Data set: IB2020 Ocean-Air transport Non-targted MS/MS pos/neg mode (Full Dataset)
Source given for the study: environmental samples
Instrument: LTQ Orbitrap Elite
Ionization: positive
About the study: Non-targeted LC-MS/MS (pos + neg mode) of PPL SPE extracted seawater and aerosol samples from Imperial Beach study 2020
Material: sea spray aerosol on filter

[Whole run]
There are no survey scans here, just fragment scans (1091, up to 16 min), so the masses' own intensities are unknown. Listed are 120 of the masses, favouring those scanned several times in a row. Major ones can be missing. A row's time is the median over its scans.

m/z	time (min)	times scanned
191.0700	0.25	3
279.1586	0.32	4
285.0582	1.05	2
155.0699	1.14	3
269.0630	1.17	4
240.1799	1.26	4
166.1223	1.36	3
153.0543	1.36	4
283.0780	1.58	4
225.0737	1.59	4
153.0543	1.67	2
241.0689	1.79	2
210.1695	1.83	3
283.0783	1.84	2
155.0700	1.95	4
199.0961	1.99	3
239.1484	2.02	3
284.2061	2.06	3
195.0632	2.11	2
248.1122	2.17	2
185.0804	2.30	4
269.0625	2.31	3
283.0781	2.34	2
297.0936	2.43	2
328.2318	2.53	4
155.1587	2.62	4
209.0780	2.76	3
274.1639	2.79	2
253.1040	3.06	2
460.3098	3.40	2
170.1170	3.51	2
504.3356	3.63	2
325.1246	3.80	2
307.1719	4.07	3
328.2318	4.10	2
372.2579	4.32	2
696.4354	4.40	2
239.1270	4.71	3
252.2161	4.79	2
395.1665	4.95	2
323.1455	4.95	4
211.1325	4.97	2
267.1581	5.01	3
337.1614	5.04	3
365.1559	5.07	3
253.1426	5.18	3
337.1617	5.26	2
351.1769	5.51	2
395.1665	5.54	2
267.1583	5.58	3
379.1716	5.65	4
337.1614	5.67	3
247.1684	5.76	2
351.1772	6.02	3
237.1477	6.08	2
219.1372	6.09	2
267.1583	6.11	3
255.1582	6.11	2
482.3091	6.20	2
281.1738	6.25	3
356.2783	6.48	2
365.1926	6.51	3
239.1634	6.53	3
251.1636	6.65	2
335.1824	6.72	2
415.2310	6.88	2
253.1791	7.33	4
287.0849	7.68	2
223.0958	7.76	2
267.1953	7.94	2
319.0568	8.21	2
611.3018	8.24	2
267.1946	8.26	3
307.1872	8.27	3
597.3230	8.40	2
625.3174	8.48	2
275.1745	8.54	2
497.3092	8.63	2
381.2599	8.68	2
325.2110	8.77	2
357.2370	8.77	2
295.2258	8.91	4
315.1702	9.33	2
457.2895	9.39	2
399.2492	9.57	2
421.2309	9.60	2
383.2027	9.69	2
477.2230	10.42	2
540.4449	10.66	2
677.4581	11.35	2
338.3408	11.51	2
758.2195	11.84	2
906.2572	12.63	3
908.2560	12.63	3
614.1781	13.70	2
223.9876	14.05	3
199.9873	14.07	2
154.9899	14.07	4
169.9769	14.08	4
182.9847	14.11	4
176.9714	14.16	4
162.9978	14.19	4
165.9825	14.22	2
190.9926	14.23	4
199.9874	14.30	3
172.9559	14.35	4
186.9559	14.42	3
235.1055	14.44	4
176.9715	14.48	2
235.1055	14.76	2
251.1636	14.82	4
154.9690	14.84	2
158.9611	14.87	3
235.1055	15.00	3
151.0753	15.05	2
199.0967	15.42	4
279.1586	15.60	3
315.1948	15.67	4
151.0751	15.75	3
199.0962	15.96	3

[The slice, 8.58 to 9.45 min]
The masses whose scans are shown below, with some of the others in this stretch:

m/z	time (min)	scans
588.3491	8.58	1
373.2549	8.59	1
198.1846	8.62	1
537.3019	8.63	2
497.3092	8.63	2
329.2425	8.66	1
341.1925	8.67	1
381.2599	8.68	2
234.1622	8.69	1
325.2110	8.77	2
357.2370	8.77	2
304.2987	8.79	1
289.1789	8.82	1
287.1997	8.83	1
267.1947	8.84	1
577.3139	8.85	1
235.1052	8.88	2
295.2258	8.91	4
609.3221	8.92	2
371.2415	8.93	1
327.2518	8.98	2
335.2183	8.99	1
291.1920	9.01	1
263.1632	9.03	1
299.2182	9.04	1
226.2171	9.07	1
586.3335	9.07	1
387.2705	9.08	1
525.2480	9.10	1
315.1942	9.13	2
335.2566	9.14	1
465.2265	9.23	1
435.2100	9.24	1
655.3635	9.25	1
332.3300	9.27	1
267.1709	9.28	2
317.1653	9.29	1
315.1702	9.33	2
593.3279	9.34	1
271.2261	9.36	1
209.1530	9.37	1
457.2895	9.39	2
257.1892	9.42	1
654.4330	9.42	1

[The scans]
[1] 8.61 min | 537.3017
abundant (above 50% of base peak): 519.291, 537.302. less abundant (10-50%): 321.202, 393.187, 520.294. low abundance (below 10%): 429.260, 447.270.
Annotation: Likely formula C27H46O9 ([M+Na]+, ion C27H46NaO9+). Confidence 0.96.
Peak assignments:
  537.302 precursor
  519.291 C27H44NaO8+
  447.270 C24H40NaO6+
  429.260 C24H38NaO5+
  393.187 C19H30NaO7+
  321.202 C17H30NaO4+

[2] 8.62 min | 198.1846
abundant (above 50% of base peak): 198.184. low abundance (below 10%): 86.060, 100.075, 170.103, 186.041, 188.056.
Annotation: Likely formula C12H23NO ([M+H]+, ion C12H24NO+).

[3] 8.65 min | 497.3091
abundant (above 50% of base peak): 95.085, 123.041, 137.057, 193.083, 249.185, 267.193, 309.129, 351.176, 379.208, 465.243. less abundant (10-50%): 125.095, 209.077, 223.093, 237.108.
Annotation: Best ion formula, uncertain: C27H45O8+. A better scan would help confirm this.

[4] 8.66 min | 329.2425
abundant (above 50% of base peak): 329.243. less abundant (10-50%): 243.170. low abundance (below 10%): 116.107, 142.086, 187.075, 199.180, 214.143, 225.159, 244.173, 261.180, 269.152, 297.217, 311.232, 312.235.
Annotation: Likely formula C17H32N2O4 ([M+H]+, ion C17H33N2O4+). Confidence 0.91.
Peak assignments:
  329.243 precursor
  311.232 C17H31N2O3+
  297.217 C16H29N2O3+
  261.180 C12H25N2O4+
  243.170 C12H23N2O3+
  225.159 C12H21N2O2+
  214.143 C11H20NO3+
  199.180 C11H23N2O+
  142.086 C7H12NO2+
  116.107 C6H14NO+

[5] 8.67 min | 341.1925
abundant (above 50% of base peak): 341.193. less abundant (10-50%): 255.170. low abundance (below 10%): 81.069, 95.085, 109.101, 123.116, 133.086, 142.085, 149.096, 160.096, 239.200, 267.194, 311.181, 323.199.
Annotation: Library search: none. No confident formula. Fragments with one fitting formula: 160.096 C7H14NO3+, 149.096 C10H13O+, 142.085 C7H12NO2+, 133.086 C6H13O3+, 123.116 C9H15+, 109.101 C8H13+, 95.085 C7H11+, 81.069 C6H9+.

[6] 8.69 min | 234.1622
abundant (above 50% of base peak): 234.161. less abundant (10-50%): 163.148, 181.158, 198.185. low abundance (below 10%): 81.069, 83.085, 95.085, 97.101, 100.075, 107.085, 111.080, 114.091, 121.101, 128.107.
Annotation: Best ion formula, uncertain: C12H25ClNO+. Confidence 0.79.
Peak assignments:
  234.161 precursor
  198.185 C12H24NO+
  128.107 C7H14NO+
  121.101 C9H13+
  114.091 C6H12NO+
  111.080 C7H11O+
  107.085 C8H11+
  100.075 C5H10NO+
  97.101 C7H13+
  95.085 C7H11+
  83.085 C6H11+
  81.069 C6H9+

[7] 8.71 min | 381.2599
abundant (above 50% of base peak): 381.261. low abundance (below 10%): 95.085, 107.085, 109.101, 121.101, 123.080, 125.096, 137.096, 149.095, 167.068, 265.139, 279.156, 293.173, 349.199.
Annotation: Best ion formula, uncertain: C20H38NaO5+. A better scan would help confirm this. Confidence 0.69.
Peak assignments:
  381.261 precursor
  279.156 C14H24NaO4+
  265.139 C13H22NaO4+
  167.068 C7H12NaO3+
  149.095 C10H13O+
  137.096 C9H13O+
  125.096 C8H13O+
  123.080 C8H11O+
  121.101 C9H13+
  109.101 C8H13+
  107.085 C8H11+
  95.085 C7H11+

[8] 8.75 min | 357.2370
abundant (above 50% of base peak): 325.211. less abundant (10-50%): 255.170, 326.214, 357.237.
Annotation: Ion formula C18H33N2O5+; adduct and structure open. Confidence 0.97.
Peak assignments:
  357.237 precursor
  325.211 C17H29N2O4+
  255.170 C13H23N2O3+

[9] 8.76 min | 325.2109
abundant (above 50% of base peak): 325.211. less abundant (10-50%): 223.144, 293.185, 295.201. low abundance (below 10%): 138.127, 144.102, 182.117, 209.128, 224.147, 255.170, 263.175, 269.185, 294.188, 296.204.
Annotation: Ion formula C17H29N2O4+; adduct and structure open. Confidence 0.99.
Peak assignments:
  325.211 precursor
  295.201 C16H27N2O3+
  293.185 C16H25N2O3+
  269.185 C14H25N2O3+
  263.175 C15H23N2O2+
  255.170 C13H23N2O3+
  223.144 C12H19N2O2+
  209.128 C11H17N2O2+
  182.117 C10H16NO2+
  144.102 C7H14NO2+
  138.127 C9H16N+

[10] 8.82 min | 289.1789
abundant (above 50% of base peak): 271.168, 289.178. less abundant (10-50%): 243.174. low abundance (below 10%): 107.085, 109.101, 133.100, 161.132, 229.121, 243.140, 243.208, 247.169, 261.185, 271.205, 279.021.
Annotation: Ion formula C18H25O3+; adduct and structure open. Confidence 0.98.
Peak assignments:
  289.178 precursor
  271.168 C18H23O2+
  261.185 C17H25O2+
  247.169 C16H23O2+
  243.174 C17H23O+
  229.121 C15H17O2+
  161.132 C12H17+
  133.100 C10H13+
  109.101 C8H13+
  107.085 C8H11+

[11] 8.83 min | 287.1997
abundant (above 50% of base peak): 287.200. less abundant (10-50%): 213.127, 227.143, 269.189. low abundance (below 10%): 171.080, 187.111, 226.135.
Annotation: Likely formula C19H26O2 ([M+H]+, ion C19H27O2+). Confidence 0.93.
Ranked candidates for C19H26O2 [M+H]+:
  19-Nor-4-hydroxyabieta-8,11,13-trien-7-one, CC(C)c1ccc2c(c1)C(=O)CC1C(C)(O)CCCC21C 0.40
  1,12-dihydroxy-20-norabieta-5(10),8,11,13-tetraene, CC(C)c1cc2c(cc1O)C1=C(CC2)C(C)(C)CCC1O 0.10
  COc1cc2c(cc1C(C)C)C=C1C(C)(O)CCCC12C 0.06
  not listed 0.44
Peak assignments:
  287.200 precursor
  269.189 C19H25O+
  227.143 C16H19O+
  213.127 C15H17O+
  171.080 C12H11O+

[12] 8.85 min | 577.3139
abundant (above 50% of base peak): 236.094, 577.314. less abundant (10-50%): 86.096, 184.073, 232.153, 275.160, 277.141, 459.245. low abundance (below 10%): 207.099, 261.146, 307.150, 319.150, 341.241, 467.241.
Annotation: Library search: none. No confident formula. Fragments with one fitting formula: 86.096 C5H12N+.

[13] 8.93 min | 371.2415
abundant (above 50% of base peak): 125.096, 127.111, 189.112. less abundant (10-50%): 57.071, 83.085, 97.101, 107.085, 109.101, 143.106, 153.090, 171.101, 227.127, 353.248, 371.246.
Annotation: Likely formula C20H34O6 ([M+H]+, ion C20H35O6+). Confidence 0.75.
Peak assignments:
  227.127 C12H19O4+
  189.112 C9H17O4+
  171.101 C9H15O3+
  153.090 C9H13O2+
  143.106 C8H15O2+
  127.111 C8H15O+
  125.096 C8H13O+
  109.101 C8H13+
  107.085 C8H11+
  97.101 C7H13+
  83.085 C6H11+
  57.071 C4H9+

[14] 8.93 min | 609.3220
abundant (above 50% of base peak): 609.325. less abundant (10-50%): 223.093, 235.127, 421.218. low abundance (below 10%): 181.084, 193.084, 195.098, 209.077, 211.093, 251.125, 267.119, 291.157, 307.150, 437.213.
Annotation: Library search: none. No confident formula.

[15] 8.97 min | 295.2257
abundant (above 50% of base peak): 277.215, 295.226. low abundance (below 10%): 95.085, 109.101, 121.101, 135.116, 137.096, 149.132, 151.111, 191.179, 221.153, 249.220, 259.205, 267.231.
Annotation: Likely formula C18H30O3 ([M+H]+, ion C18H31O3+). Confidence 0.86.
Ranked candidates for C18H30O3 [M+H]+:
  13-(3-oxocyclopenten-1-yl)tridecanoic acid, O=C(O)CCCCCCCCCCCCC1=CC(=O)CC1 0.08
  CCCCCC1=C(CCCCCCCC(=O)O)CCC1=O (in silico) 0.04
  8-((1R,5S)-2-oxo-5-pentylcyclopent-3-en-1-yl)octanoic acid, CCCCCC1C=CC(=O)C1CCCCCCCC(=O)O 0.04
  not listed 0.84
Peak assignments:
  295.226 precursor
  277.215 C18H29O2+
  267.231 C17H31O2+
  259.205 C18H27O+
  249.220 C17H29O+
  221.153 C14H21O2+
  191.179 C14H23+
  151.111 C10H15O+
  149.132 C11H17+
  137.096 C9H13O+
  135.116 C10H15+
  121.101 C9H13+
  109.101 C8H13+
  95.085 C7H11+

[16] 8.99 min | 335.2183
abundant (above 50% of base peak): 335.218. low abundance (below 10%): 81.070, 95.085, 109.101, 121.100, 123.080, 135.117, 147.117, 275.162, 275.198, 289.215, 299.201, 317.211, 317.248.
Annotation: Best ion formula, uncertain: C18H32NaO4+. A better scan would help confirm this. Confidence 0.78.
Peak assignments:
  335.218 precursor
  275.198 C16H28NaO2+
  147.117 C11H15+
  135.117 C10H15+
  123.080 C8H11O+
  121.100 C9H13+
  109.101 C8H13+
  95.085 C7H11+
  81.070 C6H9+

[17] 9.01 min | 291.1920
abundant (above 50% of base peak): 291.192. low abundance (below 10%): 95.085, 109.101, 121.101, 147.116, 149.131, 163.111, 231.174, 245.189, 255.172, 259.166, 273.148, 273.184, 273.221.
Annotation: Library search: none. No confident formula. Precursor loses CH4O to 259.166, 2 H2O to 255.172. Fragments with one fitting formula: 149.131 C11H17+, 121.101 C9H13+, 109.101 C8H13+, 95.085 C7H11+.

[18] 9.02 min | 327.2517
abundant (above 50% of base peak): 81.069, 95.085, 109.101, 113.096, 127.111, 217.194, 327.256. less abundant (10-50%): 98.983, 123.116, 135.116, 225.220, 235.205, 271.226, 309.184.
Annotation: Ion formula C19H35O4+; adduct and structure open. Confidence 1.00.
Peak assignments:
  271.226 C16H31O3+
  235.205 C16H27O+
  225.220 C15H29O+
  217.194 C16H25+
  135.116 C10H15+
  127.111 C8H15O+
  123.116 C9H15+
  113.096 C7H13O+
  109.101 C8H13+
  95.085 C7H11+
  81.069 C6H9+

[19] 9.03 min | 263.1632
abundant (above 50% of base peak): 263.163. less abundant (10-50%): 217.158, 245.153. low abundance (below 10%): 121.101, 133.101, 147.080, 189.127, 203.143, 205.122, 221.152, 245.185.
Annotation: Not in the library, but it fragments like Terrecyclic Acid (C=C1C(=O)CC2C3CCC(C(=O)O)C12CC3(C)C) offset by +14.0157 = +CH2. Likely C16H22O3, observed as [M+H]+. The formula is firmer than the structure.
Peak assignments:
  263.163 precursor
  245.153 C16H21O2+
  221.152 C14H21O2+
  217.158 C15H21O+
  203.143 C14H19O+
  189.127 C13H17O+
  147.080 C10H11O+
  133.101 C10H13+
  121.101 C9H13+

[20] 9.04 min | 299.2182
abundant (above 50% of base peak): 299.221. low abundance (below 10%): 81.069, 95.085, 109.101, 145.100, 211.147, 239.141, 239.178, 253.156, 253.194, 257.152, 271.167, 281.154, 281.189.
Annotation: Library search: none. No confident formula. Fragments with one fitting formula: 95.085 C7H11+, 81.069 C6H9+.

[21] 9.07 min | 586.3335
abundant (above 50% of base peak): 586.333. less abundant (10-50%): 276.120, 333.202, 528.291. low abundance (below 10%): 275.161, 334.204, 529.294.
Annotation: Best ion formula, uncertain: C31H49NNaO8+. Confidence 0.68.
Peak assignments:
  586.333 precursor
  528.291 C28H43NNaO7+
  333.202 C18H30NaO4+
  276.120 C13H19NNaO4+
  275.161 C15H24NaO3+

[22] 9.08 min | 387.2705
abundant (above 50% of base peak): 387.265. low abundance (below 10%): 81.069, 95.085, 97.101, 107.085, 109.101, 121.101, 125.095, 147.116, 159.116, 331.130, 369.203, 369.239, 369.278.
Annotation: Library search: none. No confident formula. Fragments with one fitting formula: 159.116 C12H15+, 147.116 C11H15+, 125.095 C8H13O+, 121.101 C9H13+, 109.101 C8H13+, 107.085 C8H11+, 97.101 C7H13+, 95.085 C7H11+, 81.069 C6H9+.

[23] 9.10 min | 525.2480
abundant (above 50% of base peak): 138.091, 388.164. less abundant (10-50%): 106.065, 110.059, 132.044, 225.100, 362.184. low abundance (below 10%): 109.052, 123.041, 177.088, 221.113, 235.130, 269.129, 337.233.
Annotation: Likely formula C31H32N4O4 ([M+H]+, ion C31H33N4O4+). Confidence 0.82.
Ranked candidates for C31H32N4O4 [M+H]+:
  CCOc1ccc(NC(=O)Nc2ccc(Cc3ccc(NC(=O)Nc4ccc(OCC)cc4)cc3)cc2)cc1 0.38
  CCOc1ccccc1NC(=O)Nc1ccc(Cc2ccc(NC(=O)Nc3ccccc3OCC)cc2)cc1 0.19
  not listed 0.43
Peak assignments:
  388.164 C23H22N3O3+
  362.184 C22H24N3O2+
  138.091 C8H12NO+
  132.044 C8H6NO+
  110.059 C6H8NO+
  106.065 C7H8N+

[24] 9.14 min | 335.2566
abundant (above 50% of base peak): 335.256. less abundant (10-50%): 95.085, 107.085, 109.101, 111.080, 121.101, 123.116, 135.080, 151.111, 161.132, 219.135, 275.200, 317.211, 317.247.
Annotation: Likely formula C21H34O3 ([M+H]+, ion C21H35O3+). Confidence 0.88.
Peak assignments:
  335.256 precursor
  317.247 C21H33O2+
  275.200 C18H27O2+
  161.132 C12H17+
  151.111 C10H15O+
  135.080 C9H11O+
  123.116 C9H15+
  121.101 C9H13+
  111.080 C7H11O+
  109.101 C8H13+
  107.085 C8H11+
  95.085 C7H11+

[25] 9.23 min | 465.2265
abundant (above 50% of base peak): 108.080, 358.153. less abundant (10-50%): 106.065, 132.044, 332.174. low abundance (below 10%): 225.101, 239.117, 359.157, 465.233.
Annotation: Likely formula C29H28N4O2 ([M+H]+, ion C29H29N4O2+). Confidence 0.99.
Peak assignments:
  358.153 C22H20N3O2+
  332.174 C21H22N3O+
  239.117 C15H15N2O+
  225.101 C14H13N2O+
  132.044 C8H6NO+
  108.080 C7H10N+
  106.065 C7H8N+

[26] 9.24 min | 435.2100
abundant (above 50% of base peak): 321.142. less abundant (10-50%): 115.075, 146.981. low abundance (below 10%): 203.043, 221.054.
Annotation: Likely formula C18H37O8P ([M+Na]+, ion C18H37NaO8P+). Confidence 0.98.
Ranked candidates for C18H37O8P [M+Na]+:
  bis(2-butoxyethyl) 2-(4-oxobutoxy)ethyl phosphate, CCCCOCCOP(=O)(OCCOCCCC)OCCOCCCC=O 0.11
  CCCCOCCOP(=O)(OCCOCCCC)OCCOC(=O)CCC (in silico) 0.08
  CCCCOCCOP(=O)(OCCOCCCC)OCCOC(=O)C(C)C (in silico) 0.03
  not listed 0.78
Peak assignments:
  321.142 C12H27NaO6P+
  221.054 C6H15NaO5P+
  203.043 C6H13NaO4P+
  146.981 C2H5NaO4P+
  115.075 C6H11O2+

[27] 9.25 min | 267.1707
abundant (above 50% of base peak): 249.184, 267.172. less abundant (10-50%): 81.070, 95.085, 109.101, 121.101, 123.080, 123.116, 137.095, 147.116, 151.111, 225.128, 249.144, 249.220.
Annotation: Ion formula C12H28O4P+; adduct and structure open. A better scan would help confirm this. Confidence 0.98.
Peak assignments:
  267.172 precursor
  151.111 C10H15O+
  147.116 C11H15+
  137.095 C9H13O+
  123.116 C9H15+
  123.080 C8H11O+
  121.101 C9H13+
  109.101 C8H13+
  95.085 C7H11+
  81.070 C6H9+

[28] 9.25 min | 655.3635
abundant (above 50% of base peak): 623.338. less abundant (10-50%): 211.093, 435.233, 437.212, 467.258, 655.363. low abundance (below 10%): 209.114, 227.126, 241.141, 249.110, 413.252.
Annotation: Likely formula C32H56O12 ([M+Na]+, ion C32H56NaO12+). Confidence 0.95.
Peak assignments:
  655.363 precursor
  623.338 C31H52NaO11+
  467.258 C23H40NaO8+
  437.212 C21H34NaO8+
  435.233 C22H36NaO7+
  413.252 C22H37O7+
  211.093 C9H16NaO4+
  209.114 C10H18NaO3+

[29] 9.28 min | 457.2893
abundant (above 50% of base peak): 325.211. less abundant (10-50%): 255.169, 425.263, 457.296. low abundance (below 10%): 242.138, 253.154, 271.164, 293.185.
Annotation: Likely formula C23H40N2O7 ([M+H]+, ion C23H41N2O7+). Confidence 0.85.
Peak assignments:
  425.263 C22H37N2O6+
  325.211 C17H29N2O4+
  271.164 C13H23N2O4+
  255.169 C13H23N2O3+
  253.154 C13H21N2O3+
  242.138 C12H20NO4+

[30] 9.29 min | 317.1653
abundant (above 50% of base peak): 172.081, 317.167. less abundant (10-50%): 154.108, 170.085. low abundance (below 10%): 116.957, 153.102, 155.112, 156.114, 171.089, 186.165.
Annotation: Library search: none. No confident formula. Fragments with one fitting formula: 153.102 C8H13N2O+.

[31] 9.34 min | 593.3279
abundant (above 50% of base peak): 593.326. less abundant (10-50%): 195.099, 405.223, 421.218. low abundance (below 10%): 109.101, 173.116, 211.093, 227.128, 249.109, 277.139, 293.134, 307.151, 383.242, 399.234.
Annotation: Best ion formula, uncertain: C30H50NaO10+.
Peak assignments:
  593.326 precursor
  421.218 C21H34NaO7+
  405.223 C21H34NaO6+
  399.234 C19H36NaO7+
  383.242 C21H35O6+
  307.151 C15H24NaO5+
  293.134 C14H22NaO5+
  277.139 C14H22NaO4+
  249.109 C12H18NaO4+
  211.093 C9H16NaO4+
  195.099 C9H16NaO3+
  173.116 C9H17O3+
  109.101 C8H13+

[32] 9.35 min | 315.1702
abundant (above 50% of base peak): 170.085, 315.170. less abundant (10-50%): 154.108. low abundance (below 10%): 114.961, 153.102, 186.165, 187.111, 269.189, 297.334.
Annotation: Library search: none. No confident formula. Fragments with one fitting formula: 154.108 C6H12N5+, 153.102 C8H13N2O+.

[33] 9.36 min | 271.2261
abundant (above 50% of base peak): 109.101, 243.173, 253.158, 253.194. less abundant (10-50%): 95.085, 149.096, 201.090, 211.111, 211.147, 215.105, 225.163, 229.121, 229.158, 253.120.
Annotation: Best ion formula, uncertain: C16H31O3+. A better scan would help confirm this.

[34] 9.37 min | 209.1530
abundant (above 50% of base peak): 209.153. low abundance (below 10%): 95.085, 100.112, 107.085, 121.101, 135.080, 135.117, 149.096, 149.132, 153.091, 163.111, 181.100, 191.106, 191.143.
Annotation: Ion formula C13H21O2+; adduct and structure open. Confidence 1.00.
Ranked candidates for C13H20O2 [M+H]+:
  CC(=O)C=CC12OC1(C)CCCC2(C)C 0.14
  not listed 0.86
Peak assignments:
  209.153 precursor
  191.143 C13H19O+
  163.111 C11H15O+
  153.091 C9H13O2+
  149.132 C11H17+
  149.096 C10H13O+
  135.117 C10H15+
  135.080 C9H11O+
  121.101 C9H13+
  107.085 C8H11+
  95.085 C7H11+

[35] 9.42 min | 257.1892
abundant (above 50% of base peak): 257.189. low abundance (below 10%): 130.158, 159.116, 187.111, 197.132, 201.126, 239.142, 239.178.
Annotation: Ion formula C18H25O+; adduct and structure open. Confidence 0.95.
Ranked candidates:
  CC(=O)c1c2c(cc3c1CC(C)CC3)CCC(C)C2 as [M+H]+ 0.16
  Nandrolone, CC12CCC3C4CCC(=O)C=C4CCC3C1CCC2O as [M+H-H2O]+ 0.09
  CC12CCC3C4=C(CC=CC4)CCC3C1CCC2=O as [M+H]+ 0.06
  not listed 0.69
Peak assignments:
  257.189 precursor
  239.178 C18H23+
  201.126 C14H17O+
  197.132 C15H17+
  187.111 C13H15O+
  159.116 C12H15+

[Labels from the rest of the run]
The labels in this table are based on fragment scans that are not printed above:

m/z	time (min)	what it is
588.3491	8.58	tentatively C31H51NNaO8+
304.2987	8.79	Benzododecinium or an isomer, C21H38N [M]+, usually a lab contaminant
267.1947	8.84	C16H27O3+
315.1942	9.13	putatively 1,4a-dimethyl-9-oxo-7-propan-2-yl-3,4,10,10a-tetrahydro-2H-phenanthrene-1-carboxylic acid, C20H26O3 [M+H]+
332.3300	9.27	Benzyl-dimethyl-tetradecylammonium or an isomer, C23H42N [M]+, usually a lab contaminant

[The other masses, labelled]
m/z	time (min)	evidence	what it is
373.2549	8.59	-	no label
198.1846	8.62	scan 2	probably C12H23NO [M+H]+
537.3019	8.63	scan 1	probably C27H46O9 [M+Na]+
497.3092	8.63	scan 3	tentatively C27H45O8+
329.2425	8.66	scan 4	probably C17H32N2O4 [M+H]+
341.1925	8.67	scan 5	no label
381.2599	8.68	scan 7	tentatively C20H38NaO5+
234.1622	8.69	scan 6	tentatively C12H25ClNO+
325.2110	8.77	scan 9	C17H29N2O4+
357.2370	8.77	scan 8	C18H33N2O5+
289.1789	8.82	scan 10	C18H25O3+
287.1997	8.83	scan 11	probably C19H26O2 [M+H]+
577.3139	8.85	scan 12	no label
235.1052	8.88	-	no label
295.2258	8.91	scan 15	probably C18H30O3 [M+H]+
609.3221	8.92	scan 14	no label
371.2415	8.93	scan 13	probably C20H34O6 [M+H]+
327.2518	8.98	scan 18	C19H35O4+
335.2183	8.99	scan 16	tentatively C18H32NaO4+
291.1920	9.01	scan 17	no label
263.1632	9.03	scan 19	probably C16H22O3 [M+H]+
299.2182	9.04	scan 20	no label
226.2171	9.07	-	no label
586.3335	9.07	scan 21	tentatively C31H49NNaO8+
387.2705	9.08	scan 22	no label
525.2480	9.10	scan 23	probably C31H32N4O4 [M+H]+
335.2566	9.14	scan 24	probably C21H34O3 [M+H]+
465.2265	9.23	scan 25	probably C29H28N4O2 [M+H]+
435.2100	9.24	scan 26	probably C18H37O8P [M+Na]+
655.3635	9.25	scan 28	probably C32H56O12 [M+Na]+
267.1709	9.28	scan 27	probably C12H28O4P+
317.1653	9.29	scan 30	no label
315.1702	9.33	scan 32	no label
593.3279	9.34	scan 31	tentatively C30H50NaO10+
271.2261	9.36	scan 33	tentatively C16H31O3+
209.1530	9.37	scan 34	C13H21O2+
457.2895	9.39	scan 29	probably C23H40N2O7 [M+H]+
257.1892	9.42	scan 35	C18H25O+
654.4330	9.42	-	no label